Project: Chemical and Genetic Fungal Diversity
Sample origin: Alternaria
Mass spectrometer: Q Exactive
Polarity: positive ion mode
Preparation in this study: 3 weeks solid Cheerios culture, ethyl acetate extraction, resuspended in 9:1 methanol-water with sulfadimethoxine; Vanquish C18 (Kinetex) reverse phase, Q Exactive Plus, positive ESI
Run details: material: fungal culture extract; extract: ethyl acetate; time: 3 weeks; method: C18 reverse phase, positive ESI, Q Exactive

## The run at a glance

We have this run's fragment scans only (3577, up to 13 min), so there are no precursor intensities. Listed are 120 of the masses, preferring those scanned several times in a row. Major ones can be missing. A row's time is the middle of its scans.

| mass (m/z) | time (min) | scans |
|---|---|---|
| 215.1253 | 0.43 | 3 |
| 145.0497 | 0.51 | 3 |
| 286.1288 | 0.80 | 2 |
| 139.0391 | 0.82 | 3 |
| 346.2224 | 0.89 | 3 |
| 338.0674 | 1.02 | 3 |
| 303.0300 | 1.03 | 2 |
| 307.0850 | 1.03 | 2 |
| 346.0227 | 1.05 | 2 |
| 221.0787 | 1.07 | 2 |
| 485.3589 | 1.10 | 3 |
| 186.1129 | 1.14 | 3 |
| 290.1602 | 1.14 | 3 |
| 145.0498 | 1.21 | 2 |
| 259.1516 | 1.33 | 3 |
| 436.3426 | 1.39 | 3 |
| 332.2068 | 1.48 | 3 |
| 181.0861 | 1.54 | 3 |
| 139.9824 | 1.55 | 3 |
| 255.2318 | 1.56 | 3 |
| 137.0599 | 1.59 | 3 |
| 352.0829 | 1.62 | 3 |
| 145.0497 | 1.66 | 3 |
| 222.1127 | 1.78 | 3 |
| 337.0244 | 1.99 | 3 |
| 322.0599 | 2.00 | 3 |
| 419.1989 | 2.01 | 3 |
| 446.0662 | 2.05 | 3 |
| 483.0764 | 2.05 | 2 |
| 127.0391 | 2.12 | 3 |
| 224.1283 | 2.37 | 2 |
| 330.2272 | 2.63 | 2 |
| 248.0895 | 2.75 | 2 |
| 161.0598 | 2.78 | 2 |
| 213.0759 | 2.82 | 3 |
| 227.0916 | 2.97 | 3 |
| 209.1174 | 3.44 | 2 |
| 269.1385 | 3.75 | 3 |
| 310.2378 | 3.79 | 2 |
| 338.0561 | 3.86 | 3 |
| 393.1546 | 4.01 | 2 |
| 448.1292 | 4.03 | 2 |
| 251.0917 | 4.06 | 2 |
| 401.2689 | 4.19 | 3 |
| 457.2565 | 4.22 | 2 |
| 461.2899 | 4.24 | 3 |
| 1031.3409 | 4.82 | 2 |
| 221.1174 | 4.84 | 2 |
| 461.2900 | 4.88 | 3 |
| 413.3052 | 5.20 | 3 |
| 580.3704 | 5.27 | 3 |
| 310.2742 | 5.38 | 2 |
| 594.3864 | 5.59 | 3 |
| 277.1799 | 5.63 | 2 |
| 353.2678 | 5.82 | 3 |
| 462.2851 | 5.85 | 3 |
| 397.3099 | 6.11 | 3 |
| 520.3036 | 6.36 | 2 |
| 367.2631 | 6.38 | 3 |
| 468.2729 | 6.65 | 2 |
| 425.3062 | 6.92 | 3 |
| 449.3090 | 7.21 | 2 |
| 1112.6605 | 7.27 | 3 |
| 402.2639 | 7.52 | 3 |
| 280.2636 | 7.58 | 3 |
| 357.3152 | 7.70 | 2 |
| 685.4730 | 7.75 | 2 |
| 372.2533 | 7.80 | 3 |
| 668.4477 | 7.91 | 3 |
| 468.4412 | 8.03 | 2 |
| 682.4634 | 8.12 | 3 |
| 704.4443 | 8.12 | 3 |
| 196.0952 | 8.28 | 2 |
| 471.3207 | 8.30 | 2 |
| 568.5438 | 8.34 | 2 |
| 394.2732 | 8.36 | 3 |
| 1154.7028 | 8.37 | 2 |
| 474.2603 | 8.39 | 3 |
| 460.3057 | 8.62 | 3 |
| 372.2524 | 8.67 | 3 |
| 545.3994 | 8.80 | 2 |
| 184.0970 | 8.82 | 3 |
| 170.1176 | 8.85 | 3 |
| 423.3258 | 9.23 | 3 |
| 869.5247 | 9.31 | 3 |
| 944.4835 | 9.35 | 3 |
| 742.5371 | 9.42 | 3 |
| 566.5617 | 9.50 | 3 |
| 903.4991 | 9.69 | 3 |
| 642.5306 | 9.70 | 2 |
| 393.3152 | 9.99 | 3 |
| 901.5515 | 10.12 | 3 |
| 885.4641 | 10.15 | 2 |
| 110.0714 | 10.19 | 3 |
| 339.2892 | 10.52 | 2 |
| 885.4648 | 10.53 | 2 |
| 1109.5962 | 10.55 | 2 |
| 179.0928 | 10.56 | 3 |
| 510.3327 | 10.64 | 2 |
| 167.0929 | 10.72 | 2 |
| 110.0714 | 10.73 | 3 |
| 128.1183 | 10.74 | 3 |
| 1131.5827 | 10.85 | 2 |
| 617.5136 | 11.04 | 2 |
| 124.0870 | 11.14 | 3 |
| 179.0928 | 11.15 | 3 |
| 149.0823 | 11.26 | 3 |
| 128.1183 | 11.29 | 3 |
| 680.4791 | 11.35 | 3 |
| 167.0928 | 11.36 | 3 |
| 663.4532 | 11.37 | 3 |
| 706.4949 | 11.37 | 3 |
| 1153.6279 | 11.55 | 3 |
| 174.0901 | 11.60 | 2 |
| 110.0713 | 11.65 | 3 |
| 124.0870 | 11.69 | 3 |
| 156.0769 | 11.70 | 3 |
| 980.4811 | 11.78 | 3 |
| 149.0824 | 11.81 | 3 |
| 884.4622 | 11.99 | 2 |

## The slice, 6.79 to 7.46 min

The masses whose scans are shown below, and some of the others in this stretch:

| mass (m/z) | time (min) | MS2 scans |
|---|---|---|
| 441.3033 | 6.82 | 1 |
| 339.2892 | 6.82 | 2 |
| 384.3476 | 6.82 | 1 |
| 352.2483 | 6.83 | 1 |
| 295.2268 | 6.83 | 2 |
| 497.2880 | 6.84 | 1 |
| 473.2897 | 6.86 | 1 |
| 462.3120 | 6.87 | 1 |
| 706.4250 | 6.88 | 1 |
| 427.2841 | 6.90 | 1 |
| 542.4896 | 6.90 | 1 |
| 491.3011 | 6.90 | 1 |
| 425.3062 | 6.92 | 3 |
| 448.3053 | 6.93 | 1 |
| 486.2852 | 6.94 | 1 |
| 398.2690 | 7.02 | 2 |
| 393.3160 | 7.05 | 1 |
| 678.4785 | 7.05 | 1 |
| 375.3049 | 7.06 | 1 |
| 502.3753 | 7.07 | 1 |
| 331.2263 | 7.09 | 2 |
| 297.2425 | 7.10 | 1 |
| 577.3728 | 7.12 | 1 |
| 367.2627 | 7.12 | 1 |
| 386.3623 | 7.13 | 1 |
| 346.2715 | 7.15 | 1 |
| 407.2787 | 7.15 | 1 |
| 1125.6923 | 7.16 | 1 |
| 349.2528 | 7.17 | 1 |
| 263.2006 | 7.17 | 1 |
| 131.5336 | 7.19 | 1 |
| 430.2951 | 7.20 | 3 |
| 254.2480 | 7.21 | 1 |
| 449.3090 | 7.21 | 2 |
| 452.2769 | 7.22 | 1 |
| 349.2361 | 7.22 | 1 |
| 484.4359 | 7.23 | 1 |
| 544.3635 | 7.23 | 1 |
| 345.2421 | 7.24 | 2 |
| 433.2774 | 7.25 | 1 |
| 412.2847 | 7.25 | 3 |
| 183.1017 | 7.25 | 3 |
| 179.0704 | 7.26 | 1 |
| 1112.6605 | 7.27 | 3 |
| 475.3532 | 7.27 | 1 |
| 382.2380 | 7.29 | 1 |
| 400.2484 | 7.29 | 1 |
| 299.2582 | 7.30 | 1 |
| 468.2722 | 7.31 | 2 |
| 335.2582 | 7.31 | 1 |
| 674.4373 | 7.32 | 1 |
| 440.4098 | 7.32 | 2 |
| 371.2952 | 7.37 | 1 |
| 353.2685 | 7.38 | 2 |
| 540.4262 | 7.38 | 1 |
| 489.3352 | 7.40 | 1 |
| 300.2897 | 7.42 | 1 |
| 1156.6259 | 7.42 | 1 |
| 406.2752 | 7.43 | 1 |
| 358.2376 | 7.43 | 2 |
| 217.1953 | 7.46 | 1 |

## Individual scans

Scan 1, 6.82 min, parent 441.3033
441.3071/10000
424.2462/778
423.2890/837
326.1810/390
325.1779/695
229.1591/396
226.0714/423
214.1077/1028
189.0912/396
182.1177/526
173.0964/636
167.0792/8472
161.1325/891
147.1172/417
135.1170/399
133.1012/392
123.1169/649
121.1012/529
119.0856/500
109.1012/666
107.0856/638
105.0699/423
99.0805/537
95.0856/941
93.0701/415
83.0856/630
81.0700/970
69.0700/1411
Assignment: Low-mass fragments fit 161.1325 C12H17+, 123.1169 C9H15+, 121.1012 C9H13+, 119.0856 C9H11+, 109.1012 C8H13+, 107.0856 C8H11+, 99.0805 C6H11O+, 95.0856 C7H11+, 83.0856 C6H11+, 81.0700 C6H9+, 69.0700 C5H9+. No formula scored well. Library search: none.

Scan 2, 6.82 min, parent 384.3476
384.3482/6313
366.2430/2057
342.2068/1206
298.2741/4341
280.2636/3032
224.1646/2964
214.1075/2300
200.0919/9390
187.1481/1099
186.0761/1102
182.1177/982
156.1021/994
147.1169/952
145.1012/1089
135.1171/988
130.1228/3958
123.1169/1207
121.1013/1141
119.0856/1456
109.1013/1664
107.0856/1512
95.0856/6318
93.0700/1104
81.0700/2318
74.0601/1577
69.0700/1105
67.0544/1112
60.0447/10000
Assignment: Best ion formula, uncertain: C23H46NO3+. Estimated probability 0.82.
Fragment ions: 60.0447: C2H6NO+; 67.0544: C5H7+; 69.0700: C5H9+; 74.0601: C3H8NO+; 81.0700: C6H9+; 93.0700: C7H9+; 95.0856: C7H11+; 107.0856: C8H11+; 109.1013: C8H13+; 119.0856: C9H11+; 121.1013: C9H13+; 123.1169: C9H15+; 130.1228: C7H16NO+; 135.1171: C10H15+; 145.1012: C11H13+; 147.1169: C11H15+; 156.1021: C8H14NO2+; 182.1177: C10H16NO2+; 187.1481: C14H19+; 280.2636: C18H34NO+; 298.2741: C18H36NO2+; 384.3482: C23H46NO3+ precursor

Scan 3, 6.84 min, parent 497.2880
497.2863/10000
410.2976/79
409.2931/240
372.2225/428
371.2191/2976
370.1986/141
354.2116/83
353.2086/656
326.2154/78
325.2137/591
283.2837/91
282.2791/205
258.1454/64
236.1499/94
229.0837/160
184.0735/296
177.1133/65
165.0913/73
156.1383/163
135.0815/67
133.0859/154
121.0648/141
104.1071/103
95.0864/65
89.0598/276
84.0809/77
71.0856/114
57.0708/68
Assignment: Likely formula C28H42O6 ([M+Na]+, ion C28H42NaO6+). Estimated probability 0.81.
Fragment ions: 121.0648: C8H9O+; 229.0837: C12H14NaO3+; 325.2137: C20H30NaO2+; 353.2086: C21H30NaO3+; 371.2191: C21H32NaO4+; 497.2863: C28H42NaO6+ precursor

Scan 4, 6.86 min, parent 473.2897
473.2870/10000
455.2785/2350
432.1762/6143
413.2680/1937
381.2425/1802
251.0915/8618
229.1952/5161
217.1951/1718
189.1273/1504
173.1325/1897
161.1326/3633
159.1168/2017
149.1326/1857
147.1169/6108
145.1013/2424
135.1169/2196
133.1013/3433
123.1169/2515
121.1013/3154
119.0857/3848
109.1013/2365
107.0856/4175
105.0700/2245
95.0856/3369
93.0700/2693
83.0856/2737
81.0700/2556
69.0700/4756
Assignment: Losses from the precursor: H2O to 455.2785, C2H4O2 to 413.2680. Low-mass fragments fit 173.1325 C13H17+, 161.1326 C12H17+, 159.1168 C12H15+, 149.1326 C11H17+, 147.1169 C11H15+, 145.1013 C11H13+, 135.1169 C10H15+, 133.1013 C10H13+, 123.1169 C9H15+, 121.1013 C9H13+, 119.0857 C9H11+, 109.1013 C8H13+, 107.0856 C8H11+, 105.0700 C8H9+, 95.0856 C7H11+, 93.0700 C7H9+, 83.0856 C6H11+, 81.0700 C6H9+, 69.0700 C5H9+. No formula scored well. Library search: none.

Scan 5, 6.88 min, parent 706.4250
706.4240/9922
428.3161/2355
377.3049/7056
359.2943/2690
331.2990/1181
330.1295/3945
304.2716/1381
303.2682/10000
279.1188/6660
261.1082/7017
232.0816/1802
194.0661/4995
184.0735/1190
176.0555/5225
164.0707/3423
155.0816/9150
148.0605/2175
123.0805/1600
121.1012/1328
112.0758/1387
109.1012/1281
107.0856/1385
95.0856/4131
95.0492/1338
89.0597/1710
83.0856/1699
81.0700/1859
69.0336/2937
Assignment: Best ion formula, uncertain: C35H61N3NaO10+. Another ion of the same compound would help confirm this. Estimated probability 0.66.
Fragment ions: 69.0336: C4H5O+; 81.0700: C6H9+; 83.0856: C6H11+; 95.0492: C6H7O+; 95.0856: C7H11+; 107.0856: C8H11+; 109.1012: C8H13+; 112.0758: C6H10NO+; 121.1012: C9H13+; 123.0805: C8H11O+; 148.0605: C5H10NO4+; 155.0816: C7H11N2O2+; 164.0707: C9H10NO2+; 176.0555: C6H10NO5+; 194.0661: C6H12NO6+; 232.0816: C9H14NO6+; 261.1082: C10H17N2O6+; 279.1188: C10H19N2O7+; 303.2682: C21H35O+; 330.1295: C13H20N3O7+; 331.2990: C23H39O+; 359.2943: C24H39O2+; 377.3049: C24H41O3+; 428.3161: C27H42NO3+; 706.4240: C35H61N3NaO10+ precursor

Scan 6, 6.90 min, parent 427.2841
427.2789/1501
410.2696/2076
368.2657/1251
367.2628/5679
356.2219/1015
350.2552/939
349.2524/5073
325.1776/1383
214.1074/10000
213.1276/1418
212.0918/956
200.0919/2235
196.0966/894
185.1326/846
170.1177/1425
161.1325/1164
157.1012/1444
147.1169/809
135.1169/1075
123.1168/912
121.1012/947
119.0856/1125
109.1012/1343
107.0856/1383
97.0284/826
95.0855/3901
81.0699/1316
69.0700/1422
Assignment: Composition C27H39O4+; not identified further. A better scan would help confirm this. Estimated probability 0.97.
Fragment ions: 69.0700: C5H9+; 81.0699: C6H9+; 95.0855: C7H11+; 97.0284: C5H5O2+; 107.0856: C8H11+; 109.1012: C8H13+; 119.0856: C9H11+; 121.1012: C9H13+; 123.1168: C9H15+; 135.1169: C10H15+; 147.1169: C11H15+; 157.1012: C12H13+; 161.1325: C12H17+; 185.1326: C14H17+; 213.1276: C15H17O+; 349.2524: C25H33O+; 367.2628: C25H35O2+

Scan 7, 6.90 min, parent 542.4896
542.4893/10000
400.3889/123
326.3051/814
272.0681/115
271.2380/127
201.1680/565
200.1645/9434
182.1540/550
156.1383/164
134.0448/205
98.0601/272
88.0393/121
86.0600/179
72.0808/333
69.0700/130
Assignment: Best ion formula, uncertain: C31H64N3O4+. Estimated probability 0.58.
Fragment ions: 182.1540: C11H20NO+; 200.1645: C11H22NO2+; 326.3051: C20H40NO2+; 542.4893: C31H64N3O4+ precursor

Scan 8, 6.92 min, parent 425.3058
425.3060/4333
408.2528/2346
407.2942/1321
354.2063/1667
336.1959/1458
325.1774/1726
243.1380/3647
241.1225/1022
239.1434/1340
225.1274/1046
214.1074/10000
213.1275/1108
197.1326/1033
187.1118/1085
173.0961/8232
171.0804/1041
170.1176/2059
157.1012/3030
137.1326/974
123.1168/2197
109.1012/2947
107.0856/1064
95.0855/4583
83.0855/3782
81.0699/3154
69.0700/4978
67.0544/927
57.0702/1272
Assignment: Composition C28H41O3+; not identified further. A better scan would help confirm this. Estimated probability 0.96.
Fragment ions: 57.0702: C4H9+; 67.0544: C5H7+; 69.0700: C5H9+; 81.0699: C6H9+; 83.0855: C6H11+; 95.0855: C7H11+; 107.0856: C8H11+; 109.1012: C8H13+; 123.1168: C9H15+; 137.1326: C10H17+; 157.1012: C12H13+; 171.0804: C12H11O+; 173.0961: C12H13O+; 187.1118: C13H15O+; 197.1326: C15H17+; 213.1275: C15H17O+; 225.1274: C16H17O+; 239.1434: C17H19O+; 241.1225: C16H17O2+; 243.1380: C16H19O2+; 407.2942: C28H39O2+; 425.3060: C28H41O3+ precursor

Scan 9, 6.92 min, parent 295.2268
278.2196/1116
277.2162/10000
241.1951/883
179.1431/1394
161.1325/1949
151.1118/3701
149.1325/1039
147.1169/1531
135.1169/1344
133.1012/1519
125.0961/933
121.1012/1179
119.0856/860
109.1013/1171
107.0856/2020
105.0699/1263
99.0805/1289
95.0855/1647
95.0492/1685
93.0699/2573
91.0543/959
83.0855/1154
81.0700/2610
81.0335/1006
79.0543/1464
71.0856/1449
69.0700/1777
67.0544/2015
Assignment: Tentatively the lipid FA 18:3;O (C18H30O3, [M+H]+). Estimated probability 0.56.
Fragment ions: 67.0544: C5H7+; 69.0700: C5H9+; 71.0856: C5H11+; 79.0543: C6H7+; 81.0335: C5H5O+; 81.0700: C6H9+; 83.0855: C6H11+; 91.0543: C7H7+; 93.0699: C7H9+; 95.0492: C6H7O+; 95.0855: C7H11+; 99.0805: C6H11O+; 105.0699: C8H9+; 107.0856: C8H11+; 109.1013: C8H13+; 119.0856: C9H11+; 121.1012: C9H13+; 125.0961: C8H13O+; 133.1012: C10H13+; 135.1169: C10H15+; 147.1169: C11H15+; 149.1325: C11H17+; 151.1118: C10H15O+; 161.1325: C12H17+; 179.1431: C12H19O+; 241.1951: C18H25+; 277.2162: C18H29O2+

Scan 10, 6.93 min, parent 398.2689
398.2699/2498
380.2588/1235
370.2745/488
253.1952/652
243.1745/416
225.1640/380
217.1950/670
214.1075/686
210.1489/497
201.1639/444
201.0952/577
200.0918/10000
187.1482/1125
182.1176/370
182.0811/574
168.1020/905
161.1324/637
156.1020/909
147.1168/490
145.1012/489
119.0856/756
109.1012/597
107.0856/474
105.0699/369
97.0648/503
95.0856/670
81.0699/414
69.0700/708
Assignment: Composition C25H36NO3+; not identified further. Another ion of the same compound would help confirm this. Much of the strong signal is not assigned to this ion.

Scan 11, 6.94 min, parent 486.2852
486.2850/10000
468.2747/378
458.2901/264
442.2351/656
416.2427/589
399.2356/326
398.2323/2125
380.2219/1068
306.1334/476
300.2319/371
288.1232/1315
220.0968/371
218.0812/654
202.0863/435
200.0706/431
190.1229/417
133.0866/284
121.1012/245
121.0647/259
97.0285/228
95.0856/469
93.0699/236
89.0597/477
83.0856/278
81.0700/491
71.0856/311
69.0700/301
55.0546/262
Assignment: Best ion formula, uncertain: C28H40NO6+. A better scan would help confirm this. Estimated probability 0.75.
Fragment ions: 55.0546: C4H7+; 69.0700: C5H9+; 71.0856: C5H11+; 81.0700: C6H9+; 83.0856: C6H11+; 93.0699: C7H9+; 95.0856: C7H11+; 97.0285: C5H5O2+; 121.0647: C8H9O+; 121.1012: C9H13+; 190.1229: C12H16NO+; 200.0706: C12H10NO2+; 202.0863: C12H12NO2+; 218.0812: C12H12NO3+; 220.0968: C12H14NO3+; 288.1232: C16H18NO4+; 300.2319: C20H30NO+; 306.1334: C16H20NO5+; 380.2219: C24H30NO3+; 398.2323: C24H32NO4+; 416.2427: C24H34NO5+; 442.2351: C26H34O6+•; 458.2901: C27H40NO5+; 468.2747: C28H38NO5+; 486.2850: C28H40NO6+ precursor

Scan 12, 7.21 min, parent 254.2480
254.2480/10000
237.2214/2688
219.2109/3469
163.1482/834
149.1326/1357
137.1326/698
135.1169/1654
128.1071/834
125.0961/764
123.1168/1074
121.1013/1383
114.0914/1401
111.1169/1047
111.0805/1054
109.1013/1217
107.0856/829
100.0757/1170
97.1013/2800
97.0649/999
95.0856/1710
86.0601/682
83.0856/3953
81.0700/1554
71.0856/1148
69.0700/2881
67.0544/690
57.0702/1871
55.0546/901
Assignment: Likely formula C16H31NO ([M+H]+, ion C16H32NO+). Estimated probability 0.75.
Fragment ions: 55.0546: C4H7+; 57.0702: C4H9+; 67.0544: C5H7+; 69.0700: C5H9+; 71.0856: C5H11+; 81.0700: C6H9+; 83.0856: C6H11+; 86.0601: C4H8NO+; 95.0856: C7H11+; 97.0649: C6H9O+; 97.1013: C7H13+; 100.0757: C5H10NO+; 107.0856: C8H11+; 109.1013: C8H13+; 111.0805: C7H11O+; 111.1169: C8H15+; 114.0914: C6H12NO+; 121.1013: C9H13+; 123.1168: C9H15+; 125.0961: C8H13O+; 128.1071: C7H14NO+; 135.1169: C10H15+; 137.1326: C10H17+; 219.2109: C16H27+; 237.2214: C16H29O+; 254.2480: C16H32NO+ precursor

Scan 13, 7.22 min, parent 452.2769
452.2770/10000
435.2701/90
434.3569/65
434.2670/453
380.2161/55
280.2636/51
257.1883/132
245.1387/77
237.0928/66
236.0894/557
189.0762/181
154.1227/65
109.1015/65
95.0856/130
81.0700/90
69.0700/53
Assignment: Tentatively Antibiotic PF 1052, CCC(C)C1C(=O)C(=C(O)C2C3C(C)CC(C)CC3C=CC2C2(C)OC2C)C(=O)N1C or a related isomer (C26H39NO4, [M+Na]+). Estimated probability 0.52. Class: Pyrrolidines.
Fragment ions: 69.0700: C5H9+; 81.0700: C6H9+; 95.0856: C7H11+; 109.1015: C8H13+; 154.1227: C9H16NO+; 189.0762: C9H12NNaO2+•; 236.0894: C10H15NNaO4+; 245.1387: C13H20NNaO2+•; 257.1883: C16H26NaO+; 280.2636: C18H34NO+; 434.2670: C26H37NNaO3+; 452.2770: C26H39NNaO4+ precursor

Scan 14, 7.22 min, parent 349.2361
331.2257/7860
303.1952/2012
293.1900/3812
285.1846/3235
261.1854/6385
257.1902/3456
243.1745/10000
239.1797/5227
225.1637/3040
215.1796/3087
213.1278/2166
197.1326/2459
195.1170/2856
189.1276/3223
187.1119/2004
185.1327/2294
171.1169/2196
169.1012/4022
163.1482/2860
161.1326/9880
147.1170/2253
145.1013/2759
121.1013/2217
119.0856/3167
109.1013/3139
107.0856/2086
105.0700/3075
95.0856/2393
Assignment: Likely formula C21H32O4 ([M+H]+, ion C21H33O4+). Estimated probability 0.74.
Fragment ions: 95.0856: C7H11+; 105.0700: C8H9+; 107.0856: C8H11+; 109.1013: C8H13+; 119.0856: C9H11+; 121.1013: C9H13+; 145.1013: C11H13+; 147.1170: C11H15+; 161.1326: C12H17+; 163.1482: C12H19+; 169.1012: C13H13+; 171.1169: C13H15+; 185.1327: C14H17+; 187.1119: C13H15O+; 189.1276: C13H17O+; 215.1796: C16H23+; 239.1797: C18H23+; 243.1745: C17H23O+; 257.1902: C18H25O+; 261.1854: C17H25O2+; 285.1846: C19H25O2+; 303.1952: C19H27O3+; 331.2257: C21H31O3+

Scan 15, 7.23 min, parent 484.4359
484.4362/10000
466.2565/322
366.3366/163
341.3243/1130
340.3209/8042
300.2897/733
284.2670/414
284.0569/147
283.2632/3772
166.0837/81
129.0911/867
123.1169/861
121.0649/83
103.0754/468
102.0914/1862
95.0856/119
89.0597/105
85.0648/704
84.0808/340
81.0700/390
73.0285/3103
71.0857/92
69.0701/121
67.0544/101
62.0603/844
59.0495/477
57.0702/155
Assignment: Best ion formula, uncertain: C29H58NO4+. Estimated probability 0.88.
Fragment ions: 59.0495: C3H7O+; 62.0603: C2H8NO+; 73.0285: C3H5O2+; 81.0700: C6H9+; 84.0808: C5H10N+; 85.0648: C5H9O+; 102.0914: C5H12NO+; 103.0754: C5H11O2+; 123.1169: C9H15+; 129.0911: C7H13O2+; 283.2632: C18H35O2+; 300.2897: C18H38NO2+; 340.3209: C21H42NO2+; 484.4362: C29H58NO4+ precursor

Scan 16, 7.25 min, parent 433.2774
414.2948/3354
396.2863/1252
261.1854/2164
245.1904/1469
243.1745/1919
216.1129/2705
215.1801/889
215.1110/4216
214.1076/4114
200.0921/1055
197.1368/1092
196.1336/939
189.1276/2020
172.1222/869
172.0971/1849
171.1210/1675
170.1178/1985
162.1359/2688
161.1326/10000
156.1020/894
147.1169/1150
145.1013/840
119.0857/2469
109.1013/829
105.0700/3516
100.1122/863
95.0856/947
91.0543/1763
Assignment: Low-mass fragments fit 172.0971 C8H14NO3+, 170.1178 C9H16NO2+, 161.1326 C12H17+, 156.1020 C8H14NO2+, 147.1169 C11H15+, 145.1013 C11H13+, 119.0857 C9H11+, 109.1013 C8H13+, 105.0700 C8H9+, 100.1122 C6H14N+, 95.0856 C7H11+, 91.0543 C7H7+. Possible markers: 91.0543 (benzyl or tropylium). No formula scored well. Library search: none.

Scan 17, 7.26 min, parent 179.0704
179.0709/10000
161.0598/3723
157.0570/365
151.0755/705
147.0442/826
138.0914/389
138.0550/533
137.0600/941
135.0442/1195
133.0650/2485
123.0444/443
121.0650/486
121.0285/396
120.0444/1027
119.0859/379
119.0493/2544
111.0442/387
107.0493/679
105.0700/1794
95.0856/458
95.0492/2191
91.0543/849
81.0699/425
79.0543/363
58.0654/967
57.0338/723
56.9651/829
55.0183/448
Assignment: Likely formula C10H10O3 ([M+H]+, ion C10H11O3+). Estimated probability 0.88.
Fragment ions: 55.0183: C3H3O+; 57.0338: C3H5O+; 79.0543: C6H7+; 81.0699: C6H9+; 91.0543: C7H7+; 95.0492: C6H7O+; 95.0856: C7H11+; 105.0700: C8H9+; 107.0493: C7H7O+; 111.0442: C6H7O2+; 119.0493: C8H7O+; 121.0285: C7H5O2+; 121.0650: C8H9O+; 123.0444: C7H7O2+; 133.0650: C9H9O+; 135.0442: C8H7O2+; 137.0600: C8H9O2+; 147.0442: C9H7O2+; 151.0755: C9H11O2+; 161.0598: C10H9O2+; 179.0709: C10H11O3+ precursor

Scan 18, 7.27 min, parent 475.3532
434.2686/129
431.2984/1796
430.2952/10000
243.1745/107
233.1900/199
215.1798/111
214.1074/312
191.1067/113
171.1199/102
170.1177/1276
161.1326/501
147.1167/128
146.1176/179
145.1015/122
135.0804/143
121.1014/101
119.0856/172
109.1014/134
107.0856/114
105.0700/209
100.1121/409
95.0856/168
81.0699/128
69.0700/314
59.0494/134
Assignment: Best ion formula, uncertain: C28H47N2O4+. Estimated probability 0.63.
Fragment ions: 100.1121: C6H14N+; 161.1326: C12H17+; 170.1177: C9H16NO2+; 430.2952: C26H40NO4+

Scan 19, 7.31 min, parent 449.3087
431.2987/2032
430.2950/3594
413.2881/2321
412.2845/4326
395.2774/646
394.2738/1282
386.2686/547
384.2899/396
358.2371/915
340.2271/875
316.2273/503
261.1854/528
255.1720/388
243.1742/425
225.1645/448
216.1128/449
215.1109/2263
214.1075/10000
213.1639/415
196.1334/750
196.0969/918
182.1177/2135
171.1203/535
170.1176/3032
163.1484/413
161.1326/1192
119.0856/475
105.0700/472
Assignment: Best ion formula, uncertain: C26H42NO5+. What was isolated is the M+1 isotope of that ion. Estimated probability 0.73.

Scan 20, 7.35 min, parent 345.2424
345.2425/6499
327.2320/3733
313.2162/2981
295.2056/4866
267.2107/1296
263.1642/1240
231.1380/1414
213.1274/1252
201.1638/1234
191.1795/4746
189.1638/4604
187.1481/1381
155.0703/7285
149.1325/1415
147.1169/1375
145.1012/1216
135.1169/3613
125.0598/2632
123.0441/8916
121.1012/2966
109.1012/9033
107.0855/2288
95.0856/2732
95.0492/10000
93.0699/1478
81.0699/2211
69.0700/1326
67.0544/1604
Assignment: Composition C22H33O3+; not identified further. Estimated probability 1.00. Class: Prenol lipids. May be an in-source fragment.
Fragment ions: 67.0544: C5H7+; 69.0700: C5H9+; 81.0699: C6H9+; 93.0699: C7H9+; 95.0492: C6H7O+; 95.0856: C7H11+; 107.0855: C8H11+; 109.1012: C8H13+; 121.1012: C9H13+; 123.0441: C7H7O2+; 125.0598: C7H9O2+; 135.1169: C10H15+; 145.1012: C11H13+; 147.1169: C11H15+; 149.1325: C11H17+; 155.0703: C8H11O3+; 187.1481: C14H19+; 189.1638: C14H21+; 191.1795: C14H23+; 201.1638: C15H21+; 213.1274: C15H17O+; 231.1380: C15H19O2+; 263.1642: C16H23O3+; 267.2107: C20H27+; 295.2056: C21H27O+; 313.2162: C21H29O2+; 327.2320: C22H31O2+; 345.2425: C22H33O3+ precursor

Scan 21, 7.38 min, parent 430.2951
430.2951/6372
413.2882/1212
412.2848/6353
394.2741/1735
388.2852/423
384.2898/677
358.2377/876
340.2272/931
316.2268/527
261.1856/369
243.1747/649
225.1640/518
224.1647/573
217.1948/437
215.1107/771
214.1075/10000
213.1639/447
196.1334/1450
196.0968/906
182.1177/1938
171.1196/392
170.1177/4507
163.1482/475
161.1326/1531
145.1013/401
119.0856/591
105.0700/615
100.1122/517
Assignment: Level 2: C26H39NO4 | [M+H]+ | C12C=CC(C3(C)OC3C)C(C(=O)c3c(O)c(C(C)CC)n(C)c3O)C1C(C)CC(C)C2 Isomers are not excluded.
Fragment ions: 100.1122: C6H14N+; 105.0700: C8H9+; 119.0856: C9H11+; 145.1013: C11H13+; 161.1326: C12H17+; 163.1482: C12H19+; 170.1177: C9H16NO2+ from *c1c(O)c(C(C)CC)n(C)c1O; 182.1177: C10H16NO2+; 196.0968: C10H14NO3+ from *C(=O)c1c(O)c(C(C)CC)n(C)c1O; 196.1334: C11H18NO2+; 213.1639: C16H21+; 214.1075: C10H16NO4+; 217.1948: C16H25+; 224.1647: C13H22NO2+; 225.1640: C17H21+; 243.1747: C17H23O+; 261.1856: C17H25O2+ from *C(=O)C1C2C(C)CC(C)CC2C=CC1C1(C)OC1C; 316.2268: C20H30NO2+; 340.2272: C22H30NO2+; 358.2377: C22H32NO3+ from *C1C=CC2CC(C)CC(C)C2C1C(=O)c1c(O)c(C(C)CC)n(C)c1O; 384.2898: C25H38NO2+; 388.2852: C24H38NO3+; 394.2741: C26H36NO2+; 412.2848: C26H38NO3+; 430.2951: C26H40NO4+ precursor

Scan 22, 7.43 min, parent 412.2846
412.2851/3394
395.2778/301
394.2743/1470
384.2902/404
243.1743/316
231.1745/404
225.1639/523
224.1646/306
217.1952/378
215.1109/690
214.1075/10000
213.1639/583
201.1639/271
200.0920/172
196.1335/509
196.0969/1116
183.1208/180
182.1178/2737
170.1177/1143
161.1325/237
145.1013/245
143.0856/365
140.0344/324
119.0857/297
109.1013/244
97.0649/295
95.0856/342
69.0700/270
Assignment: Composition C26H38NO3+; not identified further. Much of the strong signal is not assigned to this ion.

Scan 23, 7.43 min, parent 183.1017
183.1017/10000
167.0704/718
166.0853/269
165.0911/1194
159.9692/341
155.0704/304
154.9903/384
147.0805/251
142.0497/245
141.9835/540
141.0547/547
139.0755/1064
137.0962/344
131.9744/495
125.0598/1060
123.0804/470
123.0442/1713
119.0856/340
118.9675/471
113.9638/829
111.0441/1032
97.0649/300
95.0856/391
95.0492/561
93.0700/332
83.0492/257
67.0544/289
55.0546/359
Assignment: Composition C10H15O3+; not identified further. Estimated probability 1.00.
Fragment ions: 55.0546: C4H7+; 67.0544: C5H7+; 83.0492: C5H7O+; 93.0700: C7H9+; 95.0492: C6H7O+; 95.0856: C7H11+; 97.0649: C6H9O+; 111.0441: C6H7O2+; 119.0856: C9H11+; 123.0442: C7H7O2+; 123.0804: C8H11O+; 125.0598: C7H9O2+; 137.0962: C9H13O+; 139.0755: C8H11O2+; 141.0547: C7H9O3+; 147.0805: C10H11O+; 155.0704: C8H11O3+; 165.0911: C10H13O2+; 167.0704: C9H11O3+; 183.1017: C10H15O3+ precursor

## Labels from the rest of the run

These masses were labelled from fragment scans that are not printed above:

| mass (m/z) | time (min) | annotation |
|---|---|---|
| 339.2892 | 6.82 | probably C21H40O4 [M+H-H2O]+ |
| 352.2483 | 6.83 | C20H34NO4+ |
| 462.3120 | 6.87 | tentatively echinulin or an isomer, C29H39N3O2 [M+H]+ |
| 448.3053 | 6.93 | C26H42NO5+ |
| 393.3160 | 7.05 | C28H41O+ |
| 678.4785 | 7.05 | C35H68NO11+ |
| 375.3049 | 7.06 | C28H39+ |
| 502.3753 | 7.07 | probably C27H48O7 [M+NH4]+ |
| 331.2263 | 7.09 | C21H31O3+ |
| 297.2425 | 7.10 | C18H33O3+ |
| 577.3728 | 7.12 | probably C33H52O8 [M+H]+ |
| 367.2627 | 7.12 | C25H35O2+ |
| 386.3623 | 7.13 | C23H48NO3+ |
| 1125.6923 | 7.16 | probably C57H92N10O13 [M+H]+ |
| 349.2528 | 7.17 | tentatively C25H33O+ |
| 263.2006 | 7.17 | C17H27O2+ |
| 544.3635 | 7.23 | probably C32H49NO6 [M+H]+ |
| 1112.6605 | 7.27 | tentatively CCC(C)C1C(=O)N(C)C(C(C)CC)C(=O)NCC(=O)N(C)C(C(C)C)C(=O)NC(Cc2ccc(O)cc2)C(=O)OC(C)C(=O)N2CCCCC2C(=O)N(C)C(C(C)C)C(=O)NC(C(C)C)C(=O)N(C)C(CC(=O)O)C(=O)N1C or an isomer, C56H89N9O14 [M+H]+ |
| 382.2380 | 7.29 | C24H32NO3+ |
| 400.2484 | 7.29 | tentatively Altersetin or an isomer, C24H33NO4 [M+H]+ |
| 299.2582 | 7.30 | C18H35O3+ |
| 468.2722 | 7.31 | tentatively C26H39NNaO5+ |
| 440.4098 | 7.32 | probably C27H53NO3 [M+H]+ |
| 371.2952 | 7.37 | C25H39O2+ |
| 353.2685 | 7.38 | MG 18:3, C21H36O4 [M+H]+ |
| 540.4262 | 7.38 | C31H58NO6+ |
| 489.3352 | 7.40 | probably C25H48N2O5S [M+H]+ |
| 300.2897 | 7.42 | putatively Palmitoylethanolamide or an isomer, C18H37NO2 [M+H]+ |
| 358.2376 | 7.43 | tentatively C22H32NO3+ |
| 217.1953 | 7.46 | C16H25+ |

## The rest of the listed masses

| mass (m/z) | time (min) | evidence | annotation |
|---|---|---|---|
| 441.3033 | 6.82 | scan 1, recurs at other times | unknown (perhaps background, or a peak's tail) |
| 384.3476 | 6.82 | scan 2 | tentatively C23H46NO3+ |
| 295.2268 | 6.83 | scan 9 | tentatively FA 18:3;O, C18H30O3 [M+H]+ |
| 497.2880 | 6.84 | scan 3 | probably C28H42O6 [M+Na]+ |
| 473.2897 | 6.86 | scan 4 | unknown |
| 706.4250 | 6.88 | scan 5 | tentatively C35H61N3NaO10+ |
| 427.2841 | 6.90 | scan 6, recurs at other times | probably C27H39O4+ (perhaps background, or a peak's tail) |
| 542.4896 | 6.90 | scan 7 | tentatively C31H64N3O4+ |
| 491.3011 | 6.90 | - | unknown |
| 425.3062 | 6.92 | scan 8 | probably C28H41O3+ |
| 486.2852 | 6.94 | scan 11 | tentatively C28H40NO6+ |
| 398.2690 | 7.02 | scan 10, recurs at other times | probably C25H36NO3+ (the spectrum may be mixed) (perhaps background, or a peak's tail) |
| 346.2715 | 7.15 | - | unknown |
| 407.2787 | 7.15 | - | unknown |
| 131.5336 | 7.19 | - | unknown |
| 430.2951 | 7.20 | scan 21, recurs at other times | putatively CCC(C)c1c(O)c(C(=O)C2C3C(C)CC(C)CC3C=CC2C2(C)OC2C)c(O)n1C, C26H39NO4 [M+H]+ (perhaps background, or a peak's tail) |
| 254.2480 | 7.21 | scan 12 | probably C16H31NO [M+H]+ |
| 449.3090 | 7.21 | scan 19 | perhaps an isotope peak of C26H42NO5+ |
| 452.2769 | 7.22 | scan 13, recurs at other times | tentatively Antibiotic PF 1052 or an isomer, C26H39NO4 [M+Na]+ (perhaps background, or a peak's tail) |
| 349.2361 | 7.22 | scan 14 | probably C21H32O4 [M+H]+ |
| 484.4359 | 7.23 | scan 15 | tentatively C29H58NO4+ |
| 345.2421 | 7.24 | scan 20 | C22H33O3+ |
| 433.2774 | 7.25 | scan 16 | unknown |
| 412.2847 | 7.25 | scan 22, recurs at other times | probably C26H38NO3+ (the spectrum may be mixed) (perhaps background, or a peak's tail) |
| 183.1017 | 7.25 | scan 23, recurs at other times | C10H15O3+ (perhaps background, or a peak's tail) |
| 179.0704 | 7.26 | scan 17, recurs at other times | probably C10H10O3 [M+H]+ (perhaps background, or a peak's tail) |
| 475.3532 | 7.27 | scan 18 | tentatively C28H47N2O4+ |
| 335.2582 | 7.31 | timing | probably [M+H-H2O]+ of the molecule that gives 353.2685 (MG 18:3) |
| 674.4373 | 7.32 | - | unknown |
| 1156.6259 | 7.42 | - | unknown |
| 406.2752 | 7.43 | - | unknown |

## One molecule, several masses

- At 7.38 min, 2 masses probably come from one molecule, MG 18:3 (C21H36O4): 353.2685 [M+H]+ and 335.2582 [M+H-H2O]+.